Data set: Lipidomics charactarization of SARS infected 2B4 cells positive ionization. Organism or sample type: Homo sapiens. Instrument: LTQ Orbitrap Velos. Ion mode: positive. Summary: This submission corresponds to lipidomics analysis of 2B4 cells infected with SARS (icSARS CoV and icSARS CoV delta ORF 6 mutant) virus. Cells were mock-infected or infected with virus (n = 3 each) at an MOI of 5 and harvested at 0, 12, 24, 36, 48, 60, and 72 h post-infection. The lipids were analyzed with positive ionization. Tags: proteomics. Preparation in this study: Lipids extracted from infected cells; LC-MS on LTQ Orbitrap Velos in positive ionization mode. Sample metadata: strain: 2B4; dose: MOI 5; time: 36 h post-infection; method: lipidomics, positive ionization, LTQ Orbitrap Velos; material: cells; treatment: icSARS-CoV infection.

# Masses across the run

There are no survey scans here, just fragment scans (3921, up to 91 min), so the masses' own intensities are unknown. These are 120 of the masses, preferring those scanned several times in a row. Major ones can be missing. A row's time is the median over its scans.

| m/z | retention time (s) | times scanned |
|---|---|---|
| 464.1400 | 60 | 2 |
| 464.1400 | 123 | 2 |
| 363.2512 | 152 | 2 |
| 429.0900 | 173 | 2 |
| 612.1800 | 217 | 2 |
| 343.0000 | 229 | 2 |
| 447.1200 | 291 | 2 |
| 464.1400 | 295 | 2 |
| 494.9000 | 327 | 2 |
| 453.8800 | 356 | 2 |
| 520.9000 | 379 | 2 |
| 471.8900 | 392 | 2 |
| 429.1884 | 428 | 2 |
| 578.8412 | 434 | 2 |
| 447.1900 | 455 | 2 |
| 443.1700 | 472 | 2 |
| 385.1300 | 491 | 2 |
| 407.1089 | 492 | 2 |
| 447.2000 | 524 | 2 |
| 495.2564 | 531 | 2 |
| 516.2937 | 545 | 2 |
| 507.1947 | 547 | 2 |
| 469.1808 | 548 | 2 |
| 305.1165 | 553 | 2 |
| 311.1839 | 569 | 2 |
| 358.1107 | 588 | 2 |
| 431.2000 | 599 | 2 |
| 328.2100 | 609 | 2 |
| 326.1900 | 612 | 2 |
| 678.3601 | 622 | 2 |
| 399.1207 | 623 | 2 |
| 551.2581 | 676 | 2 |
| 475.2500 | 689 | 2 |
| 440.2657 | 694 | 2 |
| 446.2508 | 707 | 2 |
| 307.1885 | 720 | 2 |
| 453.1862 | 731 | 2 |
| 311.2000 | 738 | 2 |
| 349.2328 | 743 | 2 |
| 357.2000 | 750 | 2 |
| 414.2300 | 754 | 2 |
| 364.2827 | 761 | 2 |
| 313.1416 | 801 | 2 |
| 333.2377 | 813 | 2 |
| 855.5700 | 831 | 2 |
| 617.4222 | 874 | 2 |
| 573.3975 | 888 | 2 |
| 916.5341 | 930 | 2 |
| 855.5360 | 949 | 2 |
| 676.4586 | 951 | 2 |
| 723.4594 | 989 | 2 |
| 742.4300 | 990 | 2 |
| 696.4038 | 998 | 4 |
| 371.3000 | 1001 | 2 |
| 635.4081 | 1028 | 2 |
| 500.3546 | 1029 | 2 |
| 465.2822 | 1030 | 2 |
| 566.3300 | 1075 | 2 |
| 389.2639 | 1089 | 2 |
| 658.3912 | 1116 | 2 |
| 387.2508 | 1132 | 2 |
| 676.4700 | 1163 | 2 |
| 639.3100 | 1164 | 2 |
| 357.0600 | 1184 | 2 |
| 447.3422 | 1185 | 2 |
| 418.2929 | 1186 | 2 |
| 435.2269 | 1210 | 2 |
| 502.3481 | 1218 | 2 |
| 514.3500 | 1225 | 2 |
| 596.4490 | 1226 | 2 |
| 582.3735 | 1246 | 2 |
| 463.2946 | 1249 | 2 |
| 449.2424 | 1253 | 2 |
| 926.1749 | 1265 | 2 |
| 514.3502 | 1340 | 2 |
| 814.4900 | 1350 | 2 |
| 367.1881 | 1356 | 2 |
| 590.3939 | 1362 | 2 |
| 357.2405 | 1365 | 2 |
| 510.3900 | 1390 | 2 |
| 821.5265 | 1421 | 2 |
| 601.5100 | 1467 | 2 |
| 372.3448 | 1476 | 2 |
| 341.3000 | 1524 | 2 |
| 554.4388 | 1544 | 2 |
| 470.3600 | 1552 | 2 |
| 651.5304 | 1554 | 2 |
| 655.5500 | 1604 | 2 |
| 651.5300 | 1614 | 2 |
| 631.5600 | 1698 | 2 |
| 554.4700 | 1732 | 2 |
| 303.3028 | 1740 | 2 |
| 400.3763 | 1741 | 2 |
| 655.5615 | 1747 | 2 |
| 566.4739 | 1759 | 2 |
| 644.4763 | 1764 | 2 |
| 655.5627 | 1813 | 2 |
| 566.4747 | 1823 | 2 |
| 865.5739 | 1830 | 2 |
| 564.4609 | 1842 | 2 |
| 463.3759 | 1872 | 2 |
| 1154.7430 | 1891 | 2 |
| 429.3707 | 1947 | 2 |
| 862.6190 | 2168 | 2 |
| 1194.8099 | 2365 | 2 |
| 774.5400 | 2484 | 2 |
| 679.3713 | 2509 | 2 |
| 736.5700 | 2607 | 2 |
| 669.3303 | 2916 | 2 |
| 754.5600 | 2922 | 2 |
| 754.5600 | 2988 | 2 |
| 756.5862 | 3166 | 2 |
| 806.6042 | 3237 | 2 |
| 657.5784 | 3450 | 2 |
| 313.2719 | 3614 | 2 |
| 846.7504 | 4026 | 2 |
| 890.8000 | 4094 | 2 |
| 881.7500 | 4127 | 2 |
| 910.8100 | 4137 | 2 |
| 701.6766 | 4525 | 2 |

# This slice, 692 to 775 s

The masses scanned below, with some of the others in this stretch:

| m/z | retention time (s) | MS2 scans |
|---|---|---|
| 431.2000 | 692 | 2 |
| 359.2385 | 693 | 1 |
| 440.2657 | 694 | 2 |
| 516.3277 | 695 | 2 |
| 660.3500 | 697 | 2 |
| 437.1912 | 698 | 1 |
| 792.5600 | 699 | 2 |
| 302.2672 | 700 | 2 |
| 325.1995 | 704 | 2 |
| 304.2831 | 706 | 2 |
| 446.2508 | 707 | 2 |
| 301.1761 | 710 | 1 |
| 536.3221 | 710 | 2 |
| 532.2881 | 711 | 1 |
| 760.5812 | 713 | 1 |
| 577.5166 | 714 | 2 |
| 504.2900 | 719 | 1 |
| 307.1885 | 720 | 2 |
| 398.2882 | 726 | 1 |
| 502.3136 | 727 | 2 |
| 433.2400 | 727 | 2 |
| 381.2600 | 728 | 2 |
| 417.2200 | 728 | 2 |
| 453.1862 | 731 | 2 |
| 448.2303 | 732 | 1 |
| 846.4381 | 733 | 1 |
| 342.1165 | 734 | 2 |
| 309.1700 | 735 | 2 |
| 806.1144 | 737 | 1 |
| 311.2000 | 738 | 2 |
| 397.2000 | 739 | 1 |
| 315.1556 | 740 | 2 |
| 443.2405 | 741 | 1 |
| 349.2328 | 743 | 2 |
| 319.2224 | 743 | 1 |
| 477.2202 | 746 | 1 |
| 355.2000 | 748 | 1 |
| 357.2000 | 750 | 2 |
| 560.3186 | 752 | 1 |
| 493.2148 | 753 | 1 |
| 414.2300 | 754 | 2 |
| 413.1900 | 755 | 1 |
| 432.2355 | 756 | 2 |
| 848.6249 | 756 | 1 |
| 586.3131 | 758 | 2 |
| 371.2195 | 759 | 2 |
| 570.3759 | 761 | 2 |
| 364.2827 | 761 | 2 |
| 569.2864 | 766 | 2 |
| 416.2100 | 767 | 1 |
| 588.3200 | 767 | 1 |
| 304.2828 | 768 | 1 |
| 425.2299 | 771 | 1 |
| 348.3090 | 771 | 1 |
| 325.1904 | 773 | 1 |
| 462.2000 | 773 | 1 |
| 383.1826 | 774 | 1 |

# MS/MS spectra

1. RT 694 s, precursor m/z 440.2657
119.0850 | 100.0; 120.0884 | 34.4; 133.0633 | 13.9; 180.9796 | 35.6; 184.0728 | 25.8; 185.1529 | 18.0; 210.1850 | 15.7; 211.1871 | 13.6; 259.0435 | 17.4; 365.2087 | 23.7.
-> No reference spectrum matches. No confident formula. Low-mass fragments fit 119.0850 C9H11+.

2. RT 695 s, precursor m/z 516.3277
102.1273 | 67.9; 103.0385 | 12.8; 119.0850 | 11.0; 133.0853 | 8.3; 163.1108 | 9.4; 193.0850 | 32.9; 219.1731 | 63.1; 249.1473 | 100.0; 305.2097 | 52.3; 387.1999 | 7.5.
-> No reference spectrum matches. Formula candidates: C30H46NO6+, score 0.27. Low-mass fragments fit 163.1108 C11H15O+, 133.0853 C6H13O3+, 119.0850 C9H11+, 103.0385 C4H7O3+, 102.1273 C6H16N+.

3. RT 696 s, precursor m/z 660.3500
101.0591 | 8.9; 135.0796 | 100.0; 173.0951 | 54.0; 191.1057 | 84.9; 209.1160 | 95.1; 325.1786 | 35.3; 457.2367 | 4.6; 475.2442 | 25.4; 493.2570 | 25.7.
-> Fragment formulas: 493.2570 C30H37O6+, 325.1786 C21H25O3+, 209.1160 C12H17O3+, 191.1057 C12H15O2+, 173.0951 C12H13O+, 135.0796 C9H11O+. [M+NH4]+ of C39H46O8, probably CC(C)(c1ccc(OCC(O)CO)cc1)c1ccc(OCC(O)COc2ccc(C(C)(C)c3ccc(OCC4CO4)cc3)cc2)cc1. (p = 0.77). Likely class: Benzene and substituted derivatives.
Chance of each structure for C39H46O8 [M+NH4]+:
  CC(C)(c1ccc(OCC(O)CO)cc1)c1ccc(OCC(O)COc2ccc(C(C)(C)c3ccc(OCC4CO4)cc3)cc2)cc1: 0.77
  other: 0.23

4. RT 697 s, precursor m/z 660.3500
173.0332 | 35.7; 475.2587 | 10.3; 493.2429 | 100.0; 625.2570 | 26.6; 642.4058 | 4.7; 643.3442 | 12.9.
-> Composition C39H50NO8+; not identified further. (p = 0.96) Likely class: Benzene and substituted derivatives. This scan alone may not settle the call.

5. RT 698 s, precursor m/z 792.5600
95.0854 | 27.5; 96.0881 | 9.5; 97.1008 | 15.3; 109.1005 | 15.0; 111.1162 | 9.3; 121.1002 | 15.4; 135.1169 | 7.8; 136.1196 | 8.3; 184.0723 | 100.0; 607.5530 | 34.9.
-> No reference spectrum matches. No confident formula. Low-mass fragments fit 121.1002 C9H13+, 111.1162 C8H15+, 109.1005 C8H13+, 97.1008 C7H13+, 95.0854 C7H11+.

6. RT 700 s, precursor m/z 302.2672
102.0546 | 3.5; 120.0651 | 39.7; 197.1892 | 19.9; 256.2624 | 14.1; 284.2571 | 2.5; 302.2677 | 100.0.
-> Tentatively CCCCCCCCCCCCCNC(C(=O)O)C(C)O or a related isomer (C17H35NO3, [M+H]+). (p = 0.68) Likely class: Carboxylic acids and derivatives.

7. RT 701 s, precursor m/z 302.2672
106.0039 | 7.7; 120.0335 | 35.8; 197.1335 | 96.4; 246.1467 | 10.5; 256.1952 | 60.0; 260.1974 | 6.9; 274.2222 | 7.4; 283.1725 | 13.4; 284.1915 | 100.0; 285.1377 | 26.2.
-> Composition C17H36NO3+; not identified further. This scan alone may not settle the call. Some main peaks are unassigned, so the spectrum may be mixed.

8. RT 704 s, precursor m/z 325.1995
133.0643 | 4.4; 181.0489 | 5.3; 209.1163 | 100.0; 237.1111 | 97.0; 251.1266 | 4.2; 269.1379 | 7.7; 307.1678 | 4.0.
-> Fragment formulas: 237.1111 C13H17O4+, 209.1163 C12H17O3+. Ion C18H29O5+, likely [M+H]+ of C18H28O5; structure open. (p = 0.83)

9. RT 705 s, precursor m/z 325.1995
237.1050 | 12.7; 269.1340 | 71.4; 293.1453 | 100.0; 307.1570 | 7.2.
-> Best ion formula, uncertain: C18H29O5+. This scan alone may not settle the call. Some main peaks are unassigned, so the spectrum may be mixed.

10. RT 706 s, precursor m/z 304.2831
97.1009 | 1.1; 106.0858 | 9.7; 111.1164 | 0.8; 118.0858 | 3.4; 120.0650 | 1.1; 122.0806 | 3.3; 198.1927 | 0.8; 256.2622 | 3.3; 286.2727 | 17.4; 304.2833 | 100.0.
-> Assigned product ions: 286.2727 C17H36NO2+, 256.2622 C16H34NO+, 122.0806 C4H12NO3+, 120.0650 C4H10NO3+, 118.0858 C5H12NO2+, 106.0858 C4H12NO2+. Tentatively N,N-bis(2-hydroxyethyl)tridecan-1-amine oxide, CCCCCCCCCCCCC[N+]([O-])(CCO)CCO or a related isomer (C17H37NO3, [M+H]+). (p = 0.68)

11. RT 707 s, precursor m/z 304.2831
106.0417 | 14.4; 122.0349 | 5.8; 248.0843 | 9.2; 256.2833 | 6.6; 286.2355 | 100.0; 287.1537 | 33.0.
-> Composition C17H38NO3+; not identified further. This scan alone may not settle the call. Some main peaks are unassigned, so the spectrum may be mixed.

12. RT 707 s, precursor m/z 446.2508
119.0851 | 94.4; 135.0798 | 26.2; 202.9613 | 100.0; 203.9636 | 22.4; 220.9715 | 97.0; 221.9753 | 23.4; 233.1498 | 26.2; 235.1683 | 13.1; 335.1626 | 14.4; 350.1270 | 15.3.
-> Best ion formula, uncertain: C25H36NO6+. This scan alone may not settle the call.

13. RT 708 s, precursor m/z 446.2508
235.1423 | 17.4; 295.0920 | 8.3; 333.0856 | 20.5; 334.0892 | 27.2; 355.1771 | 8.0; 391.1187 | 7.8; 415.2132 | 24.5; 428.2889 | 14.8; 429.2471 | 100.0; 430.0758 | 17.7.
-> Best ion formula, uncertain: C25H36NO6+. This scan alone may not settle the call.

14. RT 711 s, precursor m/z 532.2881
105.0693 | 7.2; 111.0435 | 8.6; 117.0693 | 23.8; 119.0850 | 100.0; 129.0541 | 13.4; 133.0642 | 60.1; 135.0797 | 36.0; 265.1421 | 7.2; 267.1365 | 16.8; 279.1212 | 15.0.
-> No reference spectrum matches. Formula candidates: C29H42NO8+, score 0.84. If C29H42NO8+: peaks explained: 135.0797 C9H11O+, 133.0642 C9H9O+, 119.0850 C9H11+, 117.0693 C9H9+.

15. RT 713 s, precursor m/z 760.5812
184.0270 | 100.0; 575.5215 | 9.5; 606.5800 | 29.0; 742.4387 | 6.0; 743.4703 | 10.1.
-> Probably PC 34:1, C42H82NO8P, as [M+H]+. (p = 0.77)

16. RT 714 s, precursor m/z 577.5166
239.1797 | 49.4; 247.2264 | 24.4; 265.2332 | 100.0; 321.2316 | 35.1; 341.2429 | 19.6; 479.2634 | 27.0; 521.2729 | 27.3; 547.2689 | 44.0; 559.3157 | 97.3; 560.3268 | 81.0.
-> Composition C37H69O4+; not identified further. This scan alone may not settle the call. Some main peaks are unassigned, so the spectrum may be mixed.

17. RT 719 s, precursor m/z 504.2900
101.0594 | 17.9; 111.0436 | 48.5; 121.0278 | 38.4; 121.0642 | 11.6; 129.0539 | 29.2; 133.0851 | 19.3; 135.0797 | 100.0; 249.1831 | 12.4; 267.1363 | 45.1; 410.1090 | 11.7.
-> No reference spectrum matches. Formula candidates: C21H47NO10P+, score 0.13. Low-mass fragments fit 135.0797 C9H11O+, 133.0851 C6H13O3+, 129.0539 C6H9O3+, 111.0436 C6H7O2+, 101.0594 C5H9O2+.

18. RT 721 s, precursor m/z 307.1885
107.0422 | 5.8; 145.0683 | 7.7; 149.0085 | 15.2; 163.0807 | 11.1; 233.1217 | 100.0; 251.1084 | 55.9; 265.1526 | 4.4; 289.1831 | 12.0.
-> Composition C18H27O4+; not identified further. This scan alone may not settle the call. Some main peaks are unassigned, so the spectrum may be mixed.

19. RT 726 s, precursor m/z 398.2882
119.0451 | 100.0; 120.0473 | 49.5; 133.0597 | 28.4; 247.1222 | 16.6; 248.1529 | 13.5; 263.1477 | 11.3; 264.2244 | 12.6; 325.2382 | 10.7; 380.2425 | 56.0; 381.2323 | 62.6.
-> Best ion formula, uncertain: C22H40NO5+. This scan alone may not settle the call. Some main peaks are unassigned, so the spectrum may be mixed.

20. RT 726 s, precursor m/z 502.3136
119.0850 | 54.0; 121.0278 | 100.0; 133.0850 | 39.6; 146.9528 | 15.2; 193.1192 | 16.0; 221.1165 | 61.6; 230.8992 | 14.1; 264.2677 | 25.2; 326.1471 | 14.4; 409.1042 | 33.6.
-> Best ion formula, uncertain: C29H44NO6+. (p = 0.70)

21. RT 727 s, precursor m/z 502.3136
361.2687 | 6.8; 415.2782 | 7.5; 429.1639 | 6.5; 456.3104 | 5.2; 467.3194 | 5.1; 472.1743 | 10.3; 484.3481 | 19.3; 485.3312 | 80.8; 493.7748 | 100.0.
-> Best ion formula, uncertain: C29H44NO6+. This scan alone may not settle the call. Some main peaks are unassigned, so the spectrum may be mixed.

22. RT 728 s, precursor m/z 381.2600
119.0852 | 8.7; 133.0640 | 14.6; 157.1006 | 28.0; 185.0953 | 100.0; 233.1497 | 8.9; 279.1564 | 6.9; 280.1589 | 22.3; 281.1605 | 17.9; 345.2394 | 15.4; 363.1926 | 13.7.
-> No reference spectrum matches. No confident formula. Neutral losses: 2 H2O to 345.2394. Low-mass fragments fit 157.1006 C12H13+, 119.0852 C9H11+.

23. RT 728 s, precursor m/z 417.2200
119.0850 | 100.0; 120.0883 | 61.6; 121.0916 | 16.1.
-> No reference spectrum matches. Formula candidates: C19H33N2O8+, score 0.09. Low-mass fragments fit 119.0850 C9H11+.

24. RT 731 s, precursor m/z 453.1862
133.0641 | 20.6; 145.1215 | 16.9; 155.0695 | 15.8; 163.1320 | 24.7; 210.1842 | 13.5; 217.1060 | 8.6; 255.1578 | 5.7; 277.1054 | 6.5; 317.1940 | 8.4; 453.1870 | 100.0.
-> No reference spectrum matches. No confident formula. Low-mass fragments fit 163.1320 C8H19O3+, 155.0695 C8H11O3+, 145.1215 C8H17O2+.

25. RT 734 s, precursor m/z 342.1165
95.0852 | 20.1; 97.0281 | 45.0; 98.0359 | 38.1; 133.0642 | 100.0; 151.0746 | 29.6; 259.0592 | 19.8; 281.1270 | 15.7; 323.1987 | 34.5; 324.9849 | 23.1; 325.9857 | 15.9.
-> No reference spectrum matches. Formula candidates: C15H20NO8+, score 0.39. Low-mass fragments fit 97.0281 C5H5O2+, 95.0852 C7H11+.

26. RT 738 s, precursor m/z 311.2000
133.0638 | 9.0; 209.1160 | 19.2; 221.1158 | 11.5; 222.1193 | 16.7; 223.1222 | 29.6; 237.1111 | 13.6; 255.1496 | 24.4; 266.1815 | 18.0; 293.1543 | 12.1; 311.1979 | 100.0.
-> Best ion formula, uncertain: C21H27O2+. This scan alone may not settle the call.

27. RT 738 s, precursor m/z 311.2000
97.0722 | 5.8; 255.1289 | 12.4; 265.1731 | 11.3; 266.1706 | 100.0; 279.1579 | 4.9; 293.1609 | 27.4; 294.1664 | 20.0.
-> Best ion formula, uncertain: C21H27O2+. This scan alone may not settle the call. Some main peaks are unassigned, so the spectrum may be mixed.

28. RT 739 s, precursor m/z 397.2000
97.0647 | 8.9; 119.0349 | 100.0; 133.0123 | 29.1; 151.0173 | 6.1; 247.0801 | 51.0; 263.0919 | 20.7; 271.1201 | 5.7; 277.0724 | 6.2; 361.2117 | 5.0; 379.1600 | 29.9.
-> Best ion formula, uncertain: C24H29O5+. This scan alone may not settle the call.

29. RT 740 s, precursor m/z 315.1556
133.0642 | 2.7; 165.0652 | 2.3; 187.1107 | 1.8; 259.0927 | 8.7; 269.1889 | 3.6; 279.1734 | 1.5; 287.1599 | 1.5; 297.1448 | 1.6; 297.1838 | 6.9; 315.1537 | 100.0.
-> Best ion formula, uncertain: C17H24NaO4+. Another ion of the same compound would help confirm this. (p = 0.59)

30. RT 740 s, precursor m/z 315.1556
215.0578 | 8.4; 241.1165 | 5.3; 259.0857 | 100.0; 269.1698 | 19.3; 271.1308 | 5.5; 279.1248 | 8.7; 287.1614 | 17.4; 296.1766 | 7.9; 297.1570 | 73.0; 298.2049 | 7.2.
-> Best ion formula, uncertain: C17H24NaO4+. Another ion of the same compound would help confirm this. Some main peaks are unassigned, so the spectrum may be mixed.

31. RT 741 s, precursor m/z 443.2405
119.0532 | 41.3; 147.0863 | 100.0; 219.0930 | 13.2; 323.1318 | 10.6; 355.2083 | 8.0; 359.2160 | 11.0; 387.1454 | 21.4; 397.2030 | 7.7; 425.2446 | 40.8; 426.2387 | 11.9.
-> Best ion formula, uncertain: C26H35O6+. This scan alone may not settle the call. Some main peaks are unassigned, so the spectrum may be mixed.

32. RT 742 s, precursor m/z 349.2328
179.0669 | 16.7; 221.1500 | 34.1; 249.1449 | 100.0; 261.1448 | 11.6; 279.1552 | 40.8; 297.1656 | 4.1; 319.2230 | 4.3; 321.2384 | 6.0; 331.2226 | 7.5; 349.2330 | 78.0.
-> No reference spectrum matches. Formula candidates: C19H34NaO4+, score 0.13.

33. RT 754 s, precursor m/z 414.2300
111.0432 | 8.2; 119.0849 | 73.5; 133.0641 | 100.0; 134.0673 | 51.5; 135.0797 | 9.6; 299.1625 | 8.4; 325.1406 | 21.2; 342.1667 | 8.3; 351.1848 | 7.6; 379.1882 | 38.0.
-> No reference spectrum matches. No confident formula. Low-mass fragments fit 135.0797 C9H11O+, 119.0849 C9H11+.

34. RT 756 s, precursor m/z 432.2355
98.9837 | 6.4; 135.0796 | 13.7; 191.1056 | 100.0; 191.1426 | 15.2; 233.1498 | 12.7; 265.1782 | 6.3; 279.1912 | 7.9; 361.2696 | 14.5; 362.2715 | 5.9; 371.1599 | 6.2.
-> Tentatively CC(C)(c1ccc(OCC(O)COCC2CO2)cc1)c1ccc(OCC2CO2)cc1 or a related isomer (C24H30O6, [M+NH4]+). (p = 0.51). Likely class: Benzene and substituted derivatives.
Chance of each structure for C24H30O6 [M+NH4]+:
  CC(C)(c1ccc(OCC(O)COCC2CO2)cc1)c1ccc(OCC2CO2)cc1: 0.13
  other: 0.87

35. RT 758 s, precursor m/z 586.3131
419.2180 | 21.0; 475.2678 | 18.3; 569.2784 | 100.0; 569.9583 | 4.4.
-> Composition C36H44NO6+; not identified further. This scan alone may not settle the call.

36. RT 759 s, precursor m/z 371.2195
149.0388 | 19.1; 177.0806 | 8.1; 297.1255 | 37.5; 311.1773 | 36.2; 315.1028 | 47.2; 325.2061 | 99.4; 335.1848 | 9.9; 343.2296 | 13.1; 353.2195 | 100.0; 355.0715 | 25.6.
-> Composition C23H31O4+; not identified further. This scan alone may not settle the call. Some main peaks are unassigned, so the spectrum may be mixed.

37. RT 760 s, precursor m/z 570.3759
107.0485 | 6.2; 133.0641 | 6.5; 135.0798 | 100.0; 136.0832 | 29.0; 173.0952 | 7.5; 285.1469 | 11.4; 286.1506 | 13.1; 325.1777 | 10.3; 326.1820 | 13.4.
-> Best ion formula, uncertain: C34H52NO6+. Another ion of the same compound would help confirm this. (p = 0.57)

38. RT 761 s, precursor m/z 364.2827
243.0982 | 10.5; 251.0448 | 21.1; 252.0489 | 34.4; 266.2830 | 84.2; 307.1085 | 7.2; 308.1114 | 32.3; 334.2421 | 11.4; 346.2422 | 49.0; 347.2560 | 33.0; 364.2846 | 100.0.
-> Peaks explained: 347.2560 C22H35O3+, 266.2830 C18H36N+. Best ion formula, uncertain: C22H38NO3+.

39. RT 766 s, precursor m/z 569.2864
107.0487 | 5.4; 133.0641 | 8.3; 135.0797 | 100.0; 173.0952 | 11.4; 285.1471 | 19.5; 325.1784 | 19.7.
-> Peaks explained: 325.1784 C21H25O3+, 285.1471 C18H21O3+, 135.0797 C9H11O+. Tentatively CC(C)(c1ccc(O)cc1)c1ccc(OCC(O)COc2ccc(C(C)(C)c3ccc(OCC4CO4)cc3)cc2)cc1 or a related isomer (C36H40O6, [M+H]+). (p = 0.51) Likely class: Benzene and substituted derivatives.

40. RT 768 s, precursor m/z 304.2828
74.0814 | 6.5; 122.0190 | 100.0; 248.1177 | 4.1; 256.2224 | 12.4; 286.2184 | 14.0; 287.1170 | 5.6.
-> Composition C17H38NO3+; not identified further. This scan alone may not settle the call. Some main peaks are unassigned, so the spectrum may be mixed.

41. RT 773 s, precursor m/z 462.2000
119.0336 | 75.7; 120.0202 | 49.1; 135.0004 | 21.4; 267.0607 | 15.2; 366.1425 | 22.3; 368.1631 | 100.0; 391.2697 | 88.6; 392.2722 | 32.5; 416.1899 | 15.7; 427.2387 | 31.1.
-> Assigned ions: 368.1631 C25H22NO2+, 119.0336 C4H7O4+. Best ion formula, uncertain: C26H28N3O5+. (p = 0.80)

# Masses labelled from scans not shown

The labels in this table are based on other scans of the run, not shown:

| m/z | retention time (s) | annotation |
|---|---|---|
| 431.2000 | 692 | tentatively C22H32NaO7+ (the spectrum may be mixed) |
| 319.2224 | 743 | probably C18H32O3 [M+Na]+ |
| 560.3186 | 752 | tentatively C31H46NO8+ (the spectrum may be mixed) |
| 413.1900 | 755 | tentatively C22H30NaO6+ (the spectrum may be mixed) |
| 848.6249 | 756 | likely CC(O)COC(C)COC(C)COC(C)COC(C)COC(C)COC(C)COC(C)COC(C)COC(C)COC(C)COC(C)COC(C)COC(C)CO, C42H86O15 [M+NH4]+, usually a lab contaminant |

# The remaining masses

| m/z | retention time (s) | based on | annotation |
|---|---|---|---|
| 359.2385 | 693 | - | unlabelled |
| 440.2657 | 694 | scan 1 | unlabelled |
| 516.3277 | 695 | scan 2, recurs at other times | unlabelled (perhaps background, or a peak's tail) |
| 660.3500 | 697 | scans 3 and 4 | likely CC(C)(c1ccc(OCC(O)CO)cc1)c1ccc(OCC(O)COc2ccc(C(C)(C)c3ccc(OCC4CO4)cc3)cc2)cc1, C39H46O8 [M+NH4]+, usually a lab contaminant |
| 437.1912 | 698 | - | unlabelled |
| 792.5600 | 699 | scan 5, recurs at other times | unlabelled (perhaps background, or a peak's tail) |
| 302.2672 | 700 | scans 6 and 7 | tentatively CCCCCCCCCCCCCNC(C(=O)O)C(C)O or an isomer, C17H35NO3 [M+H]+ |
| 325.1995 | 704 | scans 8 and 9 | probably C18H28O5 [M+H]+ |
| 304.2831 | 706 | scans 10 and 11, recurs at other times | tentatively N,N-bis(2-hydroxyethyl)tridecan-1-amine oxide or an isomer, C17H37NO3 [M+H]+, usually a lab contaminant (perhaps background, or a peak's tail) |
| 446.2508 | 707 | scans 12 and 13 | tentatively C25H36NO6+ |
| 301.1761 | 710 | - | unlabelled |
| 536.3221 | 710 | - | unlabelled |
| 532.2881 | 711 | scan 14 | unlabelled |
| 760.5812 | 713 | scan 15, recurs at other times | likely PC 34:1, C42H82NO8P [M+H]+ (perhaps background, or a peak's tail) |
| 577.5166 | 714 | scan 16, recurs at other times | probably C37H69O4+ (the spectrum may be mixed) (perhaps background, or a peak's tail) |
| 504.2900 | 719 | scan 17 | unlabelled |
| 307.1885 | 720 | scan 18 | probably C18H27O4+ (the spectrum may be mixed) |
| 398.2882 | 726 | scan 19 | tentatively C22H40NO5+ (the spectrum may be mixed) |
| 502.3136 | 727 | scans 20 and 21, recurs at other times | tentatively C29H44NO6+ (perhaps background, or a peak's tail) |
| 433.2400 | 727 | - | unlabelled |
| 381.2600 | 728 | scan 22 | unlabelled |
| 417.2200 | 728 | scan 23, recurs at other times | unlabelled (perhaps background, or a peak's tail) |
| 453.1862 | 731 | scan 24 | unlabelled |
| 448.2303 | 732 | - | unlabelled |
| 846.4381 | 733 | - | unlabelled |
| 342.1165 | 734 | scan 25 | unlabelled |
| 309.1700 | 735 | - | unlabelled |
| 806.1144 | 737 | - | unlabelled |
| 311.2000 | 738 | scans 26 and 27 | tentatively C21H27O2+ |
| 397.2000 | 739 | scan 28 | tentatively C24H29O5+ |
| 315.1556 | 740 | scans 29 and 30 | tentatively C17H24NaO4+ |
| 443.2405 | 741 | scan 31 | tentatively C26H35O6+ (the spectrum may be mixed) |
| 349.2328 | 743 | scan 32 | unlabelled |
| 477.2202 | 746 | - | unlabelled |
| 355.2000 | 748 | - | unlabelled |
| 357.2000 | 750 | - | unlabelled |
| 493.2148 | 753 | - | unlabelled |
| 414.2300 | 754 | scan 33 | unlabelled |
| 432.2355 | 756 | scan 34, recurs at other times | tentatively CC(C)(c1ccc(OCC(O)COCC2CO2)cc1)c1ccc(OCC2CO2)cc1 or an isomer, C24H30O6 [M+NH4]+ (perhaps background, or a peak's tail) |
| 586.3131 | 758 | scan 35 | probably C36H44NO6+ |
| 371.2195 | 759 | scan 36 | probably C23H31O4+ (the spectrum may be mixed) |
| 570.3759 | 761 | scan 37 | tentatively C34H52NO6+ |
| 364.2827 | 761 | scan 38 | tentatively C22H38NO3+ |
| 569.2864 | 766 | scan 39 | tentatively CC(C)(c1ccc(O)cc1)c1ccc(OCC(O)COc2ccc(C(C)(C)c3ccc(OCC4CO4)cc3)cc2)cc1 or an isomer, C36H40O6 [M+H]+, usually a lab contaminant |
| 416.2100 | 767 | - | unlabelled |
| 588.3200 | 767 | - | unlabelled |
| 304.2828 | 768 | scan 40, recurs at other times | probably C17H38NO3+ (the spectrum may be mixed) (perhaps background, or a peak's tail) |
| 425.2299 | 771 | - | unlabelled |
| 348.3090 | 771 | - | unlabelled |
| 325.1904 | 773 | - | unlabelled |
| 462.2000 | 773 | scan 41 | tentatively C26H28N3O5+ |
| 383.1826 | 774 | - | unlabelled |